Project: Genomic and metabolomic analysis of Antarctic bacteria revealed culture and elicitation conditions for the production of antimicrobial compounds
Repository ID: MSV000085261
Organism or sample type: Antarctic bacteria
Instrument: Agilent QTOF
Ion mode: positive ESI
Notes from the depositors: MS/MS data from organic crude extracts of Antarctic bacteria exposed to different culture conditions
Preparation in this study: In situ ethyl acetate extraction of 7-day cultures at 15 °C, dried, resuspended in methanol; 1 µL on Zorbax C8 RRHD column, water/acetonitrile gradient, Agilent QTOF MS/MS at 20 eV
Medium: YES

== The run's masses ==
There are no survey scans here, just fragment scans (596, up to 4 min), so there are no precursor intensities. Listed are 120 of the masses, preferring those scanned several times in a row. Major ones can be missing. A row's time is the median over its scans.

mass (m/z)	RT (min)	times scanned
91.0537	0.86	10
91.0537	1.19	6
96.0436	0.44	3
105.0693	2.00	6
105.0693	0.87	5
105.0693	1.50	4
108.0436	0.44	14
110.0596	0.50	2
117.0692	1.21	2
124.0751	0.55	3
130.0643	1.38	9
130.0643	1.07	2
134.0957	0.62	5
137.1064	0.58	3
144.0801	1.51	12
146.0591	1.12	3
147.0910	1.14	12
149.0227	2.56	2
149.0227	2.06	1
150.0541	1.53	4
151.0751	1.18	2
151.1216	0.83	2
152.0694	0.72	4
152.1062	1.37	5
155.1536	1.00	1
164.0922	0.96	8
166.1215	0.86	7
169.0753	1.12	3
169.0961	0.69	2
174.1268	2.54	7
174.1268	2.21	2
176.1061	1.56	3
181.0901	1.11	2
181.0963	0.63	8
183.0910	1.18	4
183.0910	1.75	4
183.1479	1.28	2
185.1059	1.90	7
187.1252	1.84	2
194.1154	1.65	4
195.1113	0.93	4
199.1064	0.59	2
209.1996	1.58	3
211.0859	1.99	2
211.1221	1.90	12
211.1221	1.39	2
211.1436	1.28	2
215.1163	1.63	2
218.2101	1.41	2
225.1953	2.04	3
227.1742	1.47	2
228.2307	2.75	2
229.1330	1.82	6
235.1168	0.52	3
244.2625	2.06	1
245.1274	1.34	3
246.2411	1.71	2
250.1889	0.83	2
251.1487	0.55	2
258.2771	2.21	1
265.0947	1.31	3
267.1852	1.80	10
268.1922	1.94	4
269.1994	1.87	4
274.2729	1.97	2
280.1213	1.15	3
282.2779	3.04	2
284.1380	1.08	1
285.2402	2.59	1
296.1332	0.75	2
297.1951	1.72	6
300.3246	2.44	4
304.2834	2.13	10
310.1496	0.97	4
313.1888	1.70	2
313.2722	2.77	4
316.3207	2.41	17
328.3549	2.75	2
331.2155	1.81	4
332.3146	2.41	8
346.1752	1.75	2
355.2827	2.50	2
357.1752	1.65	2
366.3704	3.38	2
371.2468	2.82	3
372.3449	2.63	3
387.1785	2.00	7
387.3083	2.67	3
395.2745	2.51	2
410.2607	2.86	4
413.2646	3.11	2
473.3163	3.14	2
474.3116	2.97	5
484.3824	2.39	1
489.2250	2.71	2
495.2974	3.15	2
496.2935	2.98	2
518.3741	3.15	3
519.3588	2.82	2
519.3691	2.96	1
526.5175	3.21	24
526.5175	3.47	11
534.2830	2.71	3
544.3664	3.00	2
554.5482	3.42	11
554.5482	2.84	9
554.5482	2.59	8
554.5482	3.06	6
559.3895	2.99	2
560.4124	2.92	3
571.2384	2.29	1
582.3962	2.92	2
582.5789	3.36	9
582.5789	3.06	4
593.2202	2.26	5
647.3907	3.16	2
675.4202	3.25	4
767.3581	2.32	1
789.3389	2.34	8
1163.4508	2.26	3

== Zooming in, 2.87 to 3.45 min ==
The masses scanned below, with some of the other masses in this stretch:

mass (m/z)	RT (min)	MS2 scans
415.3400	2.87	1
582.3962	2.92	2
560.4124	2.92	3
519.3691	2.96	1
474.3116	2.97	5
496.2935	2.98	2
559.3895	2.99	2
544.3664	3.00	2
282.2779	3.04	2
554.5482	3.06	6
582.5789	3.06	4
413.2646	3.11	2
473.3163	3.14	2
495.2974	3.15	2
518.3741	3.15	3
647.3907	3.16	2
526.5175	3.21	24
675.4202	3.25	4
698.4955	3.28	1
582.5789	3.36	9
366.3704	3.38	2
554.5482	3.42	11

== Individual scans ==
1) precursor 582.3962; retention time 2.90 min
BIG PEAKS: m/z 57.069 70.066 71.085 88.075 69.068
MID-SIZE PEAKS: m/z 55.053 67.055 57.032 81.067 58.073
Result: By mass alone: 88.075 C4H10NO+, 71.085 C5H11+, 70.066 C4H8N+, 67.055 C5H7+, 57.069 C4H9+, 57.032 C3H5O+, 55.053 C4H7+. Ranked ion formulas (unconfirmed): C32H56NO8+ 0.30.

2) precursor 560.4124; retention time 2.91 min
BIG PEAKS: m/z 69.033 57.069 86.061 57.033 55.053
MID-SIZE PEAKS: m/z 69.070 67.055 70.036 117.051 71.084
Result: Best ion formula, uncertain: C30H58NO8+. The call may need more than this one scan.
Peak assignments:
71.084 C5H11+
69.070 C5H9+
69.033 C4H5O+
67.055 C5H7+
57.069 C4H9+
57.033 C3H5O+
55.053 C4H7+

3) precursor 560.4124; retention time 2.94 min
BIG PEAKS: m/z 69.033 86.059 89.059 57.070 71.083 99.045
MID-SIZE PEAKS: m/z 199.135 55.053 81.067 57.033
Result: By mass alone: 99.045 C5H7O2+, 89.059 C4H9O2+, 86.059 C4H8NO+, 57.070 C4H9+, 57.033 C3H5O+, 55.053 C4H7+.

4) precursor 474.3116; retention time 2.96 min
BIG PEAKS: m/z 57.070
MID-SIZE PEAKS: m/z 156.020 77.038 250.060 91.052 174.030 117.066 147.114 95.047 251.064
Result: Best ion formula, uncertain: C28H45NO3P+.
Peak assignments:
250.060 C12H13NO3P+
174.030 C6H9NO3P+
91.052 C7H7+
77.038 C6H5+
57.070 C4H9+
Ranked candidates for C28H44NO3P [M+H]+:
CC(C)(C)c1ccc(OP(N)(=O)Oc2ccc(C(C)(C)C)cc2C(C)(C)C)c(C(C)(C)C)c1 (in silico) (0.15)
other (0.85)

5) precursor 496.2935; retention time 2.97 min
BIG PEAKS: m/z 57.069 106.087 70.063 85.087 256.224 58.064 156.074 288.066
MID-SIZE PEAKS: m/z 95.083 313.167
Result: Best ion formula, uncertain: C28H44NNaO3P+. Another ion of the same compound would help confirm this.

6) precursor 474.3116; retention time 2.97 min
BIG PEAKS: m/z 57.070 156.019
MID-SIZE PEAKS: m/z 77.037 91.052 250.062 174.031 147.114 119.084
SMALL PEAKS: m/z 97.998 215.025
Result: Best ion formula, uncertain: C28H45NO3P+.
Peak assignments:
174.031 C6H9NO3P+
119.084 C9H11+
77.037 C6H5+
57.070 C4H9+
Ranked candidates for C28H44NO3P [M+H]+:
CC(C)(C)c1ccc(OP(N)(=O)Oc2ccc(C(C)(C)C)cc2C(C)(C)C)c(C(C)(C)C)c1 (in silico) (0.15)
other (0.85)

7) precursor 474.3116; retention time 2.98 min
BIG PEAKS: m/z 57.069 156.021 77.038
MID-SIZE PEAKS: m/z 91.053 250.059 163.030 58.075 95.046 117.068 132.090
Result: Best ion formula, uncertain: C28H45NO3P+.
Peak assignments:
91.053 C7H7+
77.038 C6H5+
57.069 C4H9+
Ranked candidates for C28H44NO3P [M+H]+:
CC(C)(C)c1ccc(OP(N)(=O)Oc2ccc(C(C)(C)C)cc2C(C)(C)C)c(C(C)(C)C)c1 (in silico) (0.15)
other (0.85)

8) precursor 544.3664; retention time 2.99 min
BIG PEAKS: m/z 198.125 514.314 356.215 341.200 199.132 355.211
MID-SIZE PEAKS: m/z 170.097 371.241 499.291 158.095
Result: Best ion formula, uncertain: C38H46N3+. This scan alone may not settle the call. Much of the strong signal is not assigned to this ion.

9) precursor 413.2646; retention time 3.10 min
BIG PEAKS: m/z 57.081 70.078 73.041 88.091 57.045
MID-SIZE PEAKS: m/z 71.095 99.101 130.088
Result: Best ion formula, uncertain: C24H38NaO4+. This scan alone may not settle the call. Much of the strong signal is not assigned to this ion.

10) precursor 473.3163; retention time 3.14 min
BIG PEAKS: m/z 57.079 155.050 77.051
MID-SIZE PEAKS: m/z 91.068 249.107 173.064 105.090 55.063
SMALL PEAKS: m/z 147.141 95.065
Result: Composition C29H46O3P+; not identified further. This scan alone may not settle the call. Much of the strong signal is not assigned to this ion.

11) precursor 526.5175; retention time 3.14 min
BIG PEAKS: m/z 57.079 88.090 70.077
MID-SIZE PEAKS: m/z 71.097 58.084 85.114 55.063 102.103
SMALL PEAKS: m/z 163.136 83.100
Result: Composition C33H68NO3+; not identified further. This scan alone may not settle the call. Much of the strong signal is not assigned to this ion.

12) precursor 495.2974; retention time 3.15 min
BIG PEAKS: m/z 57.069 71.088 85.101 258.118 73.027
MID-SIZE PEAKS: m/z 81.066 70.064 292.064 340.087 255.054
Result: By mass alone: 85.101 C6H13+, 73.027 C3H5O2+, 70.064 C4H8N+, 57.069 C4H9+.

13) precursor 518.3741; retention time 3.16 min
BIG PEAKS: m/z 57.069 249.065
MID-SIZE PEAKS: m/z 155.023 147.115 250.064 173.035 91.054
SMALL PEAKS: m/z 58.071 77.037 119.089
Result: Likely formula C31H49O3P ([M+NH4]+, ion C31H53NO3P+).
Peak assignments:
249.065 C13H14O3P+
173.035 C7H10O3P+
91.054 C7H7+
77.037 C6H5+
57.069 C4H9+

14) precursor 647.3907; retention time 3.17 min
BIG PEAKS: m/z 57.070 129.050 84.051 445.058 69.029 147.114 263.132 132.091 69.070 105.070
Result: By mass alone: 105.070 C8H9+, 69.070 C5H9+, 57.070 C4H9+.

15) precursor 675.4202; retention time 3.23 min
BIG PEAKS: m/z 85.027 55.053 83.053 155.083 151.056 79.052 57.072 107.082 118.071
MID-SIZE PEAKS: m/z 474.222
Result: By mass alone: 55.053 C4H7+.

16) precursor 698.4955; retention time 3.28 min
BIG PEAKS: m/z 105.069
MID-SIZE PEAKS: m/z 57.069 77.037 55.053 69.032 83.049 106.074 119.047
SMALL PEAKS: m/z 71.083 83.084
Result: By mass alone: 57.069 C4H9+, 55.053 C4H7+.

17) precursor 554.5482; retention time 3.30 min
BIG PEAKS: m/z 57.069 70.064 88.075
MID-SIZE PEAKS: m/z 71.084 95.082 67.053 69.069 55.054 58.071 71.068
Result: Best ion formula, uncertain: C35H72NO3+.
Peak assignments:
71.084 C5H11+
69.069 C5H9+
67.053 C5H7+
57.069 C4H9+
55.054 C4H7+

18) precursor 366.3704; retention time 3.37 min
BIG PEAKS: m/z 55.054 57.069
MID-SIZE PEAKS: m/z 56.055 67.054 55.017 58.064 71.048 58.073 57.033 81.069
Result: Ranked ion formulas (unconfirmed): C24H48NO+ 0.63. The first would be C24H47NO as [M+H]+. Assuming C24H48NO+: fragments: 81.069 C6H9+, 71.048 C4H7O+, 67.054 C5H7+, 58.064 C3H8N+, 57.069 C4H9+, 57.033 C3H5O+, 55.054 C4H7+, 55.017 C3H3O+.

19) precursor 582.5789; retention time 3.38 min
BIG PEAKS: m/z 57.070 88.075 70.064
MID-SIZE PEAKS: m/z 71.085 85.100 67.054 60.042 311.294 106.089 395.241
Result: Ranked ion formulas (unconfirmed): C37H76NO3+ 0.59. The first would be C37H75NO3 as [M+H]+. Assuming C37H76NO3+: assigned ions: 311.294 C20H39O2+, 88.075 C4H10NO+, 85.100 C6H13+, 71.085 C5H11+, 70.064 C4H8N+, 67.054 C5H7+, 57.070 C4H9+.

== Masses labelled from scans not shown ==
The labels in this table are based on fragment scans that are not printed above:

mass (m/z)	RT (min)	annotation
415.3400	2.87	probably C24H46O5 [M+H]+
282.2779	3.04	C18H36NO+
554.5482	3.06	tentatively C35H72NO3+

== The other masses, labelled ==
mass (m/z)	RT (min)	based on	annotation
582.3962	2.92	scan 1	unknown
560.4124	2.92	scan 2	tentatively C30H58NO8+
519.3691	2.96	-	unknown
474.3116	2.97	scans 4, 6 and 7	tentatively C28H45NO3P+
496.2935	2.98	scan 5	tentatively C28H44NNaO3P+
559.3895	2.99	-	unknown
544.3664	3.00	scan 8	tentatively C38H46N3+ (the spectrum may be mixed)
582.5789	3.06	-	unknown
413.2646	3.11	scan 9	tentatively C24H38NaO4+ (the spectrum may be mixed)
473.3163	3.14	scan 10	probably C29H46O3P+ (the spectrum may be mixed)
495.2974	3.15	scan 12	unknown
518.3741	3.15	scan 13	probably C31H49O3P [M+NH4]+
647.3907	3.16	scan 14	unknown
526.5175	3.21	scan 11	probably C33H68NO3+ (the spectrum may be mixed)
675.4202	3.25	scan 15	unknown
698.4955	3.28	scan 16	unknown
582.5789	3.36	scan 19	unknown
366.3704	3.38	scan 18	unknown
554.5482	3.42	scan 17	tentatively C35H72NO3+